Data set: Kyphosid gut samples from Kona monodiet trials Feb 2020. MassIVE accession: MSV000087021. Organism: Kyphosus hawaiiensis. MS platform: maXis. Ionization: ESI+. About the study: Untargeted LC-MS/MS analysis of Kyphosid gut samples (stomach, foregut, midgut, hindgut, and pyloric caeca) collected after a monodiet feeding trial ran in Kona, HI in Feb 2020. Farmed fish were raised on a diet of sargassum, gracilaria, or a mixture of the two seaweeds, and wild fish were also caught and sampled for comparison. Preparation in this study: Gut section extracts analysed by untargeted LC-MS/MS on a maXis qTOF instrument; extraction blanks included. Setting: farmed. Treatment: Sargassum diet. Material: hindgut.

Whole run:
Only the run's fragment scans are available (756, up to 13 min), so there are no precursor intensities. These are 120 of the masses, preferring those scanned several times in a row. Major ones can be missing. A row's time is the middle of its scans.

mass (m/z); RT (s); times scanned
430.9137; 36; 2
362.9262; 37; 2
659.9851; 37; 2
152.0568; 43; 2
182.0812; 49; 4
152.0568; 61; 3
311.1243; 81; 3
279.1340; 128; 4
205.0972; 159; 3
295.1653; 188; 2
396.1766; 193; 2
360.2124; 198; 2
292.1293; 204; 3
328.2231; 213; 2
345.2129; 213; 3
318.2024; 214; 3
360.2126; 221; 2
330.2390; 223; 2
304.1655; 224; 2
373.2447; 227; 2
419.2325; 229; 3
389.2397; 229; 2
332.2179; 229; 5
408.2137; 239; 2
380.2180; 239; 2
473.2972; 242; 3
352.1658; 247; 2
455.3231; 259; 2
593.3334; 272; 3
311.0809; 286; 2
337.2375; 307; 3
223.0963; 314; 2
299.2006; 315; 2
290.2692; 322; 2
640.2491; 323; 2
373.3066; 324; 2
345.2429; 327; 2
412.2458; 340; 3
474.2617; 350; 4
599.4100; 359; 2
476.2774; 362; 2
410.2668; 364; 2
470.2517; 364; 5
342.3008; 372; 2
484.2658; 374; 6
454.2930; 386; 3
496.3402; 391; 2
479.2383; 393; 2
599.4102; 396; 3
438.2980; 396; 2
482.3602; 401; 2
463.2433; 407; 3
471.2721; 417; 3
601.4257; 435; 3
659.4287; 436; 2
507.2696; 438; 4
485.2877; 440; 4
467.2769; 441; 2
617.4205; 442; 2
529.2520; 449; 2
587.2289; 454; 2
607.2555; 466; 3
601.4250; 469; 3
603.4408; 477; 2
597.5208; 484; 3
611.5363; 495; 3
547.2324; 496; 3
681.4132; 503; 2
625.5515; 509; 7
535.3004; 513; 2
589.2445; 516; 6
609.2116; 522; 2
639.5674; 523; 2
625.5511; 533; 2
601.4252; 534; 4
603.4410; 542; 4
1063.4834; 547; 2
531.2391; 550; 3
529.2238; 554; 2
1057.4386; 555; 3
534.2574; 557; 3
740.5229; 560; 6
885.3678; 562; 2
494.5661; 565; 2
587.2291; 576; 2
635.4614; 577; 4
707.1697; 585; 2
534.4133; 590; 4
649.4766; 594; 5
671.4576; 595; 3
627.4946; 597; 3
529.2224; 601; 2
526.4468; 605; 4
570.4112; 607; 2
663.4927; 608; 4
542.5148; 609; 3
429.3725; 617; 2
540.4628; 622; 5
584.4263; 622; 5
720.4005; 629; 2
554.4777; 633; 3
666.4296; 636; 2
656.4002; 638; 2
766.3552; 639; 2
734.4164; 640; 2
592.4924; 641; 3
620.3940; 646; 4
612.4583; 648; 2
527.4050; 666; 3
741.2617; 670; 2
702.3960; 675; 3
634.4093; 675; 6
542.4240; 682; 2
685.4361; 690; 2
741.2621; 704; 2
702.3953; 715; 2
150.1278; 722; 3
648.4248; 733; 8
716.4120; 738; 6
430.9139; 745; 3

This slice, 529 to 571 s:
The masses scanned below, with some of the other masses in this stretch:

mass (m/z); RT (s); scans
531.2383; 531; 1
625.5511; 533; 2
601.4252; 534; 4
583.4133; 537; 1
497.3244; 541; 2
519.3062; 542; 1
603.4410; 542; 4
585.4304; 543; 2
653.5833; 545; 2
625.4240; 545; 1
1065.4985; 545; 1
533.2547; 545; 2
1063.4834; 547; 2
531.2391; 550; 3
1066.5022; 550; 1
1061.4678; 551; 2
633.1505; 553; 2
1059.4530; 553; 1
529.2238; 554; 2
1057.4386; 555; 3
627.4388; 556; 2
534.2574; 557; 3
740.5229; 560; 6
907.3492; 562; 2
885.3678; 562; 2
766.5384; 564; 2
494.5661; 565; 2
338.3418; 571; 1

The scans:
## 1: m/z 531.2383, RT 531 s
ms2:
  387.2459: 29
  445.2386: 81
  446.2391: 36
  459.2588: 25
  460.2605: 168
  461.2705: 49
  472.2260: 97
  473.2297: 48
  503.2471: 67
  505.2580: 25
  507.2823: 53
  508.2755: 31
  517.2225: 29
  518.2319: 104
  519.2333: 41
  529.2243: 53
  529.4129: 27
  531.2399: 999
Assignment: Neutral losses: C3H2O3 to 445.2386.

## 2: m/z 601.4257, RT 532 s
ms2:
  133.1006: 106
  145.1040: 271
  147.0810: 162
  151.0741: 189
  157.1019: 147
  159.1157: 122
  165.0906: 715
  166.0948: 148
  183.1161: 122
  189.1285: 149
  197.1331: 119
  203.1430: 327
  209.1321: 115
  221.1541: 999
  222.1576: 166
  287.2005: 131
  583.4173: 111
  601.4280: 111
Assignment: Fragments: 221.1541 C14H21O2+, 203.1430 C14H19O+, 165.0906 C10H13O2+, 147.0810 C10H11O+. Ion formula C40H57O4+; adduct and structure open. (p = 1.00)

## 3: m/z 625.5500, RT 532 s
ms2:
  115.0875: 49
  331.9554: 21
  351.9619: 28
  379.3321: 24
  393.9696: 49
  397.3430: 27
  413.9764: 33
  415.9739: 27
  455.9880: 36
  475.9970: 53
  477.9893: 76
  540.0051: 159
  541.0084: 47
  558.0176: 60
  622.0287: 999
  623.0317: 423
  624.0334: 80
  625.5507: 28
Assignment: Ion formula C37H73N2O5+; adduct and structure open. Some main peaks are unassigned, so the spectrum may be mixed.

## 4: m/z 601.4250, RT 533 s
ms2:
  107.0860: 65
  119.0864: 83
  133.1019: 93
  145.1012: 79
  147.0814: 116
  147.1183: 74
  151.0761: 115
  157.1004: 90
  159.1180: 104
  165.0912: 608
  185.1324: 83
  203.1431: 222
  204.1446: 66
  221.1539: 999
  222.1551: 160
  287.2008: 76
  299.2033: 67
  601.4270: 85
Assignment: Fragments: 221.1539 C14H21O2+, 203.1431 C14H19O+, 165.0912 C10H13O2+. Ion formula C40H57O4+; adduct and structure open. (p = 1.00) Likely class: Prenol lipids.

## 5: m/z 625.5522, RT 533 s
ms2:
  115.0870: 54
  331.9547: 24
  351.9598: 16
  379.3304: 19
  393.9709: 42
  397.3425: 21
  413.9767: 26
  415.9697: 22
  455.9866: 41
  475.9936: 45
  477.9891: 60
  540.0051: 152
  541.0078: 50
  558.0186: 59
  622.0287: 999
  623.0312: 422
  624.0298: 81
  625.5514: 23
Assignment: Ion formula C37H73N2O5+; adduct and structure open. Some main peaks are unassigned, so the spectrum may be mixed.

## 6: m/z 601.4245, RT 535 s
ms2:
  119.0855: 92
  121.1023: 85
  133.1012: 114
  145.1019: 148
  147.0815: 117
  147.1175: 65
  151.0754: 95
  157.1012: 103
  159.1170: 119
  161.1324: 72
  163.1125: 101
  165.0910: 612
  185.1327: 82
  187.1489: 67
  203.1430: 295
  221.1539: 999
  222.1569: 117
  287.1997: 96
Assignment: Assigned product ions: 221.1539 C14H21O2+, 203.1430 C14H19O+, 165.0910 C10H13O2+. Ion formula C40H57O4+; adduct and structure open. (p = 1.00) Likely class: Prenol lipids.

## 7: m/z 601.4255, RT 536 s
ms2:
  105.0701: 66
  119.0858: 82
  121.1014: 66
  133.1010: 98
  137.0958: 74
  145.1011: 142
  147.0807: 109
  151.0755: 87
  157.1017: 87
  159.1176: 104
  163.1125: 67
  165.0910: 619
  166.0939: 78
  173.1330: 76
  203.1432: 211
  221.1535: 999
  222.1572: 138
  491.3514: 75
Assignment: Peaks explained: 221.1535 C14H21O2+, 203.1432 C14H19O+, 165.0910 C10H13O2+. Ion formula C40H57O4+; adduct and structure open. (p = 1.00) Likely class: Prenol lipids.

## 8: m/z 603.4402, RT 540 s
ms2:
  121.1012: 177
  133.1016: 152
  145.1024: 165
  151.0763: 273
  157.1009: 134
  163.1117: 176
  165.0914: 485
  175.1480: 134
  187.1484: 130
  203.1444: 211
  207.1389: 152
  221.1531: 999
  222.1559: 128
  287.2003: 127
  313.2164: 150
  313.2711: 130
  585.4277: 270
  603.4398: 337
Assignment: Peaks explained: 165.0914 C10H13O2+, 151.0763 C9H11O2+. Tentative composition C40H59O4+. (p = 0.89)

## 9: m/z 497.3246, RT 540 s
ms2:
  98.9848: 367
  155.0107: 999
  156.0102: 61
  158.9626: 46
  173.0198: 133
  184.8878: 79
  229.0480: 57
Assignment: Fragment formulas: 229.0480 C6H14O7P+, 155.0107 C3H8O5P+, 98.9848 H4O4P+. Lipid LPG O-18:1 (C24H49O8P, [M+H]+); chains and positions are not fixed. (p = 0.92)

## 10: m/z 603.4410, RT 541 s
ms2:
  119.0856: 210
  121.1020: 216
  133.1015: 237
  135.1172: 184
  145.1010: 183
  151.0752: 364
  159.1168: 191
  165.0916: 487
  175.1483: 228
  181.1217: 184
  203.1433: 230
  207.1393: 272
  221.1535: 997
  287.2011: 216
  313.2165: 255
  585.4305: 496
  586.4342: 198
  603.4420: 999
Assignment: Peaks explained: 585.4305 C40H57O3+, 221.1535 C14H21O2+. Tentative composition C40H59O4+. (p = 0.89) Likely class: Prenol lipids.

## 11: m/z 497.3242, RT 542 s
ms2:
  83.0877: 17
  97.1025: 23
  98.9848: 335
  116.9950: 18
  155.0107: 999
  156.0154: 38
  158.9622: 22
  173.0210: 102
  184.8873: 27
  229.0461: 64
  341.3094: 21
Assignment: Assigned ions: 173.0210 C3H10O6P+, 155.0107 C3H8O5P+, 98.9848 H4O4P+. Lipid LPG O-18:1 (C24H49O8P, [M+H]+); chains and positions are not fixed. (p = 0.93)

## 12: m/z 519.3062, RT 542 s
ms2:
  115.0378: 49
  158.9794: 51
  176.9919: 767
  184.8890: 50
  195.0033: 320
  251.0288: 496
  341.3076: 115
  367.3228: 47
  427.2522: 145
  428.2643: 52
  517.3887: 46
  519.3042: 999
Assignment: Appears at about the same time as scan 9, and the two masses fit one molecule, C24H49O8P, as [M+H]+ there and [M+Na]+ here. Assigned ions: 251.0288 C6H13NaO7P+, 195.0033 C3H9NaO6P+, 176.9919 C3H7NaO5P+, 115.0378 C3H8NaO3+. Tentatively the lipid LPG O-18:1 (C24H49O8P, [M+Na]+). (p = 0.52)

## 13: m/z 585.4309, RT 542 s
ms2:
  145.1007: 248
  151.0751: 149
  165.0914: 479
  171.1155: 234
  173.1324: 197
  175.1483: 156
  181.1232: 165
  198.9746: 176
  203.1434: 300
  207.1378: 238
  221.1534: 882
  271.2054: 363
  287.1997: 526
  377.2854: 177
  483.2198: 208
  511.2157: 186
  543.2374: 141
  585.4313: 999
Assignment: Assigned product ions: 271.2054 C19H27O+, 221.1534 C14H21O2+, 165.0914 C10H13O2+. C40H57O3+; most likely C40H56O3 as [M+H]+. No structure assigned. (p = 0.87). Likely class: Prenol lipids.
Chance of each structure for C40H56O3 [M+H]+: Antheraxanthin, CC(C=CC=C(C)C=CC1=C(C)CC(O)CC1(C)C)=CC=CC=C(C)C=CC=C(C)C=CC12OC1(C)CC(O)CC2(C)C, p=0.12 | capsanthin, CC(C=CC=C(C)C=CC(=O)C1(C)CC(O)CC1(C)C)=CC=CC=C(C)C=CC=C(C)C=CC1=C(C)CC(O)CC1(C)C, p=0.11 | none of these, p=0.77

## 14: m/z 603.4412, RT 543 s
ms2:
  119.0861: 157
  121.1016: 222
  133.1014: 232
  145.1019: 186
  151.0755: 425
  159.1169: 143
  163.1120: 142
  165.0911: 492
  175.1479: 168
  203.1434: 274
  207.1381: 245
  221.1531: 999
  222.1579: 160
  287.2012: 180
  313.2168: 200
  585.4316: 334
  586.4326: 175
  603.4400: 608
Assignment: Peaks explained: 585.4316 C40H57O3+, 203.1434 C14H19O+, 165.0911 C10H13O2+, 151.0755 C9H11O2+. Tentative composition C40H59O4+. (p = 0.89) Likely class: Prenol lipids.

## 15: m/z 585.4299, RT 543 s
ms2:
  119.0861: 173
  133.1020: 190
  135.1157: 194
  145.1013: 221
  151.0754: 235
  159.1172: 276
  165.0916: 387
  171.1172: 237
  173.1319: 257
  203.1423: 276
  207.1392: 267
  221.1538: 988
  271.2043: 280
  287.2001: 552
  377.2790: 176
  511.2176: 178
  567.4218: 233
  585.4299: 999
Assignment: Fragments: 221.1538 C14H21O2+, 165.0916 C10H13O2+, 159.1172 C12H15+. C40H57O3+; most likely C40H56O3 as [M+H]+. No structure assigned.

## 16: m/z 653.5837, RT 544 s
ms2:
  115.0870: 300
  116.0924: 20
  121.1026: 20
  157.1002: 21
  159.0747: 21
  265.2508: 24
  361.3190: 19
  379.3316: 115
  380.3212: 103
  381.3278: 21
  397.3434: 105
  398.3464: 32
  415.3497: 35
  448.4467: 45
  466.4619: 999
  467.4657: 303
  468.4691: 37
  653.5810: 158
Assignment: Fragments: 466.4619 C30H60NO2+, 379.3316 C23H43N2O2+, 115.0870 C5H11N2O+. [M+H]+ of C39H76N2O5; a weak lead is CCCCCCCCCCCCCCCC(=O)OC(CCCCCCCCC)CCCCCCCC(=O)NC(CCCN)C(=O)O or something close to it. (p = 0.52). Likely class: Carboxylic acids and derivatives.
Chance of each structure for C39H76N2O5 [M+H]+: CCCCCCCCCCCCCCCC(=O)OC(CCCCCCCCC)CCCCCCCC(=O)NC(CCCN)C(=O)O, p=0.25 | CCCCCCCCCCCCCCCC(=O)OC(CCCCCCCCCCCCCCC)CC(=O)NC(CCCN)C(=O)O, p=0.16 | none of these, p=0.59

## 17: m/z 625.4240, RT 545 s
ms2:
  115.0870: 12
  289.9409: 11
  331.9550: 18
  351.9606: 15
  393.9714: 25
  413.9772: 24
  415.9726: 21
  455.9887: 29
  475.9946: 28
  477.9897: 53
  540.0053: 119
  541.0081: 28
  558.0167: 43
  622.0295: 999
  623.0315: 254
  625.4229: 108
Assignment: Tentative composition C40H58NaO4+. This ion alone may not settle the call. Some main peaks are unassigned, so the spectrum may be mixed.

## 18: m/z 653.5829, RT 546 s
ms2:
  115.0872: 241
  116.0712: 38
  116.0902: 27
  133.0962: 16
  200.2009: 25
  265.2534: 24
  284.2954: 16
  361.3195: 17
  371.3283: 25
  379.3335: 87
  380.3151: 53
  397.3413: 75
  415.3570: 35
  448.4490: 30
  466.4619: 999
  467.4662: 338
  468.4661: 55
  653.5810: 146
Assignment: Assigned ions: 466.4619 C30H60NO2+, 115.0872 C5H11N2O+. [M+H]+ of C39H76N2O5; a weak lead is CCCCCCCCCCCCCCCC(=O)OC(CCCCCCCCC)CCCCCCCC(=O)NC(CCCN)C(=O)O or something close to it. (p = 0.52). Likely class: Carboxylic acids and derivatives.
Chance of each structure for C39H76N2O5 [M+H]+: CCCCCCCCCCCCCCCC(=O)OC(CCCCCCCCC)CCCCCCCC(=O)NC(CCCN)C(=O)O, p=0.25 | CCCCCCCCCCCCCCCC(=O)OC(CCCCCCCCCCCCCCC)CC(=O)NC(CCCN)C(=O)O, p=0.16 | none of these, p=0.59

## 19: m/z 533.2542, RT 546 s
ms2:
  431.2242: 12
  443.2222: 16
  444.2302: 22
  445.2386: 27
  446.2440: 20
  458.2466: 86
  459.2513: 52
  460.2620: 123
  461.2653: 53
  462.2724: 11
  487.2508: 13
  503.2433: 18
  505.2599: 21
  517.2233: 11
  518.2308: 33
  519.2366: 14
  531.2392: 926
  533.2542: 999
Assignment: Candidate ion formulas, none certain: C33H33N4O3+ 0.19.

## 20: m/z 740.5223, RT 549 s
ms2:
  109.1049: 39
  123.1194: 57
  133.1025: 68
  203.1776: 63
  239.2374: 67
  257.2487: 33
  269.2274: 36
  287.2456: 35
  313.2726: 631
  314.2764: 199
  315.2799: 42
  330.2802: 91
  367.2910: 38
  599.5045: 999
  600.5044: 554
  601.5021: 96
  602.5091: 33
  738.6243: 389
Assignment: Assigned product ions: 599.5045 C39H67O4+, 330.2802 C22H36NO+, 239.2374 C16H31O+, 133.1025 C10H13+. Lipid: PE 36:4 (C41H74NO8P, [M+H]+).

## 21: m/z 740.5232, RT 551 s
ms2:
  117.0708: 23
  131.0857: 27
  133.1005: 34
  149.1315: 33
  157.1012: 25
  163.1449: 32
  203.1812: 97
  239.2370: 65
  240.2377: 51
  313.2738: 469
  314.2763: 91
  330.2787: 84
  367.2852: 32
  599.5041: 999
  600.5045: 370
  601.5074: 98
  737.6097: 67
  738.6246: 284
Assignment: Fragments: 599.5041 C39H67O4+, 313.2738 C19H37O3+, 239.2370 C16H31O+. [M+H]+ of PE 36:4, C41H74NO8P (rule-based lipid annotation).

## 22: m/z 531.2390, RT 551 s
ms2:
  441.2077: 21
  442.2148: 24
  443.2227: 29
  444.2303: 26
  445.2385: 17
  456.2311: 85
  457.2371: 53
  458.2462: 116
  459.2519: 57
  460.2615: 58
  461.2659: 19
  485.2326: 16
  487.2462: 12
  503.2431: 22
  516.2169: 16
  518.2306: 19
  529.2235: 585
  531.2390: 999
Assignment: Fragment formulas: 443.2227 C30H27N4+, 442.2148 C27H28N3O3+. Tentative composition C33H31N4O3+.

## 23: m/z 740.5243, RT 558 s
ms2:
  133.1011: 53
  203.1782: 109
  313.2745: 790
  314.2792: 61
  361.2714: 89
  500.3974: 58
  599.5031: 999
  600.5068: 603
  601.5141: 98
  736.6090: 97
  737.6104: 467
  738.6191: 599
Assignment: Assigned product ions: 599.5031 C39H67O4+, 313.2745 C19H37O3+, 133.1011 C10H13+. phosphatidylethanolamine; PE 36:4; C41H74NO8P; [M+H]+.

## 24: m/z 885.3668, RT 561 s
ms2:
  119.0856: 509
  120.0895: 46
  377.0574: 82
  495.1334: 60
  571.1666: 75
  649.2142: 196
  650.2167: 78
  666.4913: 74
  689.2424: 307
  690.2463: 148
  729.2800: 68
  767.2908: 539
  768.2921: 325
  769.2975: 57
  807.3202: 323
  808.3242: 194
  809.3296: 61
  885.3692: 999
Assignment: Assigned product ions: 767.2908 C44H49O8P2+, 689.2424 C38H43O8P2+, 495.1334 C23H29O8P2+, 377.0574 C21H14O5P+, 119.0856 C9H11+. Tentatively CC(C)(c1ccccc1)c1ccc(OP2(=O)OCC3(CO2)COP(=O)(Oc2ccc(C(C)(C)c4ccccc4)cc2C(C)(C)c2ccccc2)OC3)c(C(C)(C)c2ccccc2)c1 (C53H58O8P2, [M+H]+). (p = 0.55).
Chance of each structure for C53H58O8P2 [M+H]+: CC(C)(c1ccccc1)c1ccc(OP2(=O)OCC3(CO2)COP(=O)(Oc2ccc(C(C)(C)c4ccccc4)cc2C(C)(C)c2ccccc2)OC3)c(C(C)(C)c2ccccc2)c1, p=0.55 | none of these, p=0.45

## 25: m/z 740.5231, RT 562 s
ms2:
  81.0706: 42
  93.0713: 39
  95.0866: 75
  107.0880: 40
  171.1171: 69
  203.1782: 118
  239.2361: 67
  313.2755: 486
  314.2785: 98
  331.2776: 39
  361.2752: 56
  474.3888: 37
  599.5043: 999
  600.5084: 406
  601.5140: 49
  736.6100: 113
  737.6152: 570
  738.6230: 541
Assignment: Fragment formulas: 599.5043 C39H67O4+, 313.2755 C19H37O3+, 171.1171 C13H15+, 95.0866 C7H11+. PE 36:4, C41H74NO8P, [M+H]+; phosphatidylethanolamine by its class-specific fragments.

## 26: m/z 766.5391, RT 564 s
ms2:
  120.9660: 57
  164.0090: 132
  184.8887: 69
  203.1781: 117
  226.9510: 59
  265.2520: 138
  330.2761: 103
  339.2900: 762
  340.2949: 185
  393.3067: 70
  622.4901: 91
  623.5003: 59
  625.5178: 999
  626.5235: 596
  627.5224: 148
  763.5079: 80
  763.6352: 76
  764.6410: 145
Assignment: PE 38:5, C43H76NO8P, [M+H]+; phosphatidylethanolamine by its class-specific fragments. Sum composition; the individual chains are not resolved.

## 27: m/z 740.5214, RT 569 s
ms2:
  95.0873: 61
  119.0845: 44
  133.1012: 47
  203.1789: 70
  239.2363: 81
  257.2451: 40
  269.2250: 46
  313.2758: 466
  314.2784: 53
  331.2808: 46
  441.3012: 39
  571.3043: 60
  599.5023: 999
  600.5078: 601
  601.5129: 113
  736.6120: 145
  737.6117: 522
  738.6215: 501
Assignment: Fragments are those of a phosphatidylethanolamine. Mass fits PE 36:4, C41H74NO8P, as [M+H]+.

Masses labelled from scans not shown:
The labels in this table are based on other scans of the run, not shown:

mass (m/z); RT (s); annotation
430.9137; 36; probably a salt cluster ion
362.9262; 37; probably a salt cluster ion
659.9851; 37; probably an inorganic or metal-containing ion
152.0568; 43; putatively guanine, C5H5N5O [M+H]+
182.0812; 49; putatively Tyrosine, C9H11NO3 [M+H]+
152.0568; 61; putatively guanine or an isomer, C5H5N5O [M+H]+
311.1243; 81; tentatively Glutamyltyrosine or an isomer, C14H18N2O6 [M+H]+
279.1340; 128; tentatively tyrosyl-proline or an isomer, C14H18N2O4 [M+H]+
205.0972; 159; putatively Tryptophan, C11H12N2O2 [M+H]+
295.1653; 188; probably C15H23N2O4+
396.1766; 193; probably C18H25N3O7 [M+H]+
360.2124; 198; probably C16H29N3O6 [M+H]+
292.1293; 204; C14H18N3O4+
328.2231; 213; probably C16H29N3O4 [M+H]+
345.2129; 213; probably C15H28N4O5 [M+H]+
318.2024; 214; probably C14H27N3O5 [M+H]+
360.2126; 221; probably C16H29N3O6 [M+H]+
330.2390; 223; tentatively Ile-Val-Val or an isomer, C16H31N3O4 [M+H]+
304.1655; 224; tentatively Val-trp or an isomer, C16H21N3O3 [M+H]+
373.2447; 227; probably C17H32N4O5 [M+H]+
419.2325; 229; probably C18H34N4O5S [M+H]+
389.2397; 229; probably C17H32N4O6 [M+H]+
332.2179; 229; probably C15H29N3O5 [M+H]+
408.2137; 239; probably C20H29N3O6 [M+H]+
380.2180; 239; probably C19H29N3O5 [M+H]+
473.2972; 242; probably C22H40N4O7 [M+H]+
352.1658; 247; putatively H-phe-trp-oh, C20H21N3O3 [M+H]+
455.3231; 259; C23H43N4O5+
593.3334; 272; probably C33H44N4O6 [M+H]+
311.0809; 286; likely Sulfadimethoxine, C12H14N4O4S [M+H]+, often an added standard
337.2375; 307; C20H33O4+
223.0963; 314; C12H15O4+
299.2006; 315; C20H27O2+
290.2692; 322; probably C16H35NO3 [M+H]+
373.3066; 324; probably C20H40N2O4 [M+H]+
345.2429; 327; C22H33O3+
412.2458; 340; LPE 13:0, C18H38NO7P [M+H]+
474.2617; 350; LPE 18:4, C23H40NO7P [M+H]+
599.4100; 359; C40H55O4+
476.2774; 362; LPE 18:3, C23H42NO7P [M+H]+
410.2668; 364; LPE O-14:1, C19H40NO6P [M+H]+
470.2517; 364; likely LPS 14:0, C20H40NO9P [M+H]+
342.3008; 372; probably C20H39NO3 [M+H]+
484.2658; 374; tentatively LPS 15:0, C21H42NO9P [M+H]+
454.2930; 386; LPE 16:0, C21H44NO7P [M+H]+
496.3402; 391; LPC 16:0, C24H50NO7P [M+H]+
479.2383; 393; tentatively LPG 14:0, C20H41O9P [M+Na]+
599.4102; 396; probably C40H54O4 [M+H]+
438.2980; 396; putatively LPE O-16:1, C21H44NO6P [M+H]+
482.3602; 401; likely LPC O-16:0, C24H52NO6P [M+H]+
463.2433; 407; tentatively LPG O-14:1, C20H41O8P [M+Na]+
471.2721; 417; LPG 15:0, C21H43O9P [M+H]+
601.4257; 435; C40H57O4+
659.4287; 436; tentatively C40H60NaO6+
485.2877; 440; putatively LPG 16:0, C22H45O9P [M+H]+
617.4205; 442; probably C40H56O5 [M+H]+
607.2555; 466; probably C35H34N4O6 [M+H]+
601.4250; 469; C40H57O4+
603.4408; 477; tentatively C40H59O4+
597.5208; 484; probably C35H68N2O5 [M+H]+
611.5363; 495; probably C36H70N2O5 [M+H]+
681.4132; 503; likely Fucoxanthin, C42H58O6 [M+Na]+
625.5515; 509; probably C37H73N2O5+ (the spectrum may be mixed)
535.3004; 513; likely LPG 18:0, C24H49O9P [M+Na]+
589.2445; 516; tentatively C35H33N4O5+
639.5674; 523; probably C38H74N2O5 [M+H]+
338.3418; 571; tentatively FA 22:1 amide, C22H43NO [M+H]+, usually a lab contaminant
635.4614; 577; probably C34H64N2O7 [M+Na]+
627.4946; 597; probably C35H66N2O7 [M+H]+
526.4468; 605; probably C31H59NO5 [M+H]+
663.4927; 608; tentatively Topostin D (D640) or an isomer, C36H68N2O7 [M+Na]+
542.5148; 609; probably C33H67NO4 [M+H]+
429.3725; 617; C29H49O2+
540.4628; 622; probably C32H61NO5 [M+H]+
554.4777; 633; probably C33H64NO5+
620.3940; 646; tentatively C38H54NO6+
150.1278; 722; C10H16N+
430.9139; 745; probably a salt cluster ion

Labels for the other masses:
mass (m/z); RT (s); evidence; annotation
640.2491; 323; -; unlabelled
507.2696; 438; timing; probably [M+Na]+ of the molecule that gives 485.2877 (putatively LPG 16:0)
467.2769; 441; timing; probably [M+H-H2O]+ of the molecule that gives 485.2877 (putatively LPG 16:0)
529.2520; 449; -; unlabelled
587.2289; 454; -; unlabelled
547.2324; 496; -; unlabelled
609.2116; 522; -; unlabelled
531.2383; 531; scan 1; unlabelled
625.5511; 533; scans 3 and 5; probably C37H73N2O5+ (the spectrum may be mixed)
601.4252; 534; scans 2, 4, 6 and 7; C40H57O4+
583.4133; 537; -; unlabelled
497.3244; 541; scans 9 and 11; LPG O-18:1, C24H49O8P [M+H]+
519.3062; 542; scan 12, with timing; probably [M+Na]+ of the molecule that gives 497.3244 (LPG O-18:1)
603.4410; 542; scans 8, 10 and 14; tentatively C40H59O4+
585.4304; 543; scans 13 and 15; probably C40H56O3 [M+H]+
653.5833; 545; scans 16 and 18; tentatively CCCCCCCCCCCCCCCC(=O)OC(CCCCCCCCC)CCCCCCCC(=O)NC(CCCN)C(=O)O or an isomer, C39H76N2O5 [M+H]+
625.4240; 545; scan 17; tentatively C40H58NaO4+ (the spectrum may be mixed)
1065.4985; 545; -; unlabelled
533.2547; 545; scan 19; unlabelled
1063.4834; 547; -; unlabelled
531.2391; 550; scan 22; tentatively C33H31N4O3+
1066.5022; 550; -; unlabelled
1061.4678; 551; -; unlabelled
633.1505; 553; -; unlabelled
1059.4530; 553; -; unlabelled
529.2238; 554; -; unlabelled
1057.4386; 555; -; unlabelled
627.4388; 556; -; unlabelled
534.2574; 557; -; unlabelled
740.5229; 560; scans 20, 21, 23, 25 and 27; PE 36:4, C41H74NO8P [M+H]+
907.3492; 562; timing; probably [M+Na]+ of the molecule that gives 885.3678 (C53H58O8P2), usually a lab contaminant
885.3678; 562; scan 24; tentatively CC(C)(c1ccccc1)c1ccc(OP2(=O)OCC3(CO2)COP(=O)(Oc2ccc(C(C)(C)c4ccccc4)cc2C(C)(C)c2ccccc2)OC3)c(C(C)(C)c2ccccc2)c1, C53H58O8P2 [M+H]+, usually a lab contaminant
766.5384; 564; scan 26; PE 38:5, C43H76NO8P [M+H]+
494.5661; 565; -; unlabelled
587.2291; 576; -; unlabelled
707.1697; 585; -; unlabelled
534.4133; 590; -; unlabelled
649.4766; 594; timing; probably [M+Na]+ of the molecule that gives 627.4946 (C35H66N2O7)
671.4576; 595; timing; probably [M+2Na-H]+ of the molecule that gives 627.4946 (C35H66N2O7)
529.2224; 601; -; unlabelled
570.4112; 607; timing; probably [M+2Na-H]+ of the molecule that gives 526.4468 (C31H59NO5)
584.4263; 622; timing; probably [M+2Na-H]+ of the molecule that gives 540.4628 (C32H61NO5)
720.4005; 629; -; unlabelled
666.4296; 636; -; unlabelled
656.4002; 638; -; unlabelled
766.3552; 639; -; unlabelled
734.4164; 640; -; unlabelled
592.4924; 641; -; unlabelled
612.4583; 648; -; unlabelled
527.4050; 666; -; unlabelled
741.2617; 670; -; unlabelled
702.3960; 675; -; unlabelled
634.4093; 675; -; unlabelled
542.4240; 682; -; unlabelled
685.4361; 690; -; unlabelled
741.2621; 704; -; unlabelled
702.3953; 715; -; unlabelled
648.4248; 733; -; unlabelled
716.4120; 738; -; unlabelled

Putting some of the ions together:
- At 440 s, 3 masses probably come from one molecule, putatively LPG 16:0 (C22H45O9P): 485.2877 [M+H]+, 507.2696 [M+Na]+ and 467.2769 [M+H-H2O]+.
- At 541 s, 2 masses probably come from one molecule, LPG O-18:1 (C24H49O8P): 497.3244 [M+H]+ and 519.3062 [M+Na]+.
- At 562 s, 2 masses probably come from one molecule, tentatively CC(C)(c1ccccc1)c1ccc(OP2(=O)OCC3(CO2)COP(=O)(Oc2ccc(C(C)(C)c4ccccc4)cc2C(C)(C)c2ccccc2)OC3)c(C(C)(C)c2ccccc2)c1 (C53H58O8P2), usually a lab contaminant: 885.3678 [M+H]+ and 907.3492 [M+Na]+.
- At 597 s, 3 masses probably come from one molecule, C35H66N2O7: 627.4946 [M+H]+, 649.4766 [M+Na]+ and 671.4576 [M+2Na-H]+.
- At 605 s, 2 masses probably come from one molecule, C31H59NO5: 526.4468 [M+H]+ and 570.4112 [M+2Na-H]+.
- At 622 s, 2 masses probably come from one molecule, C32H61NO5: 540.4628 [M+H]+ and 584.4263 [M+2Na-H]+.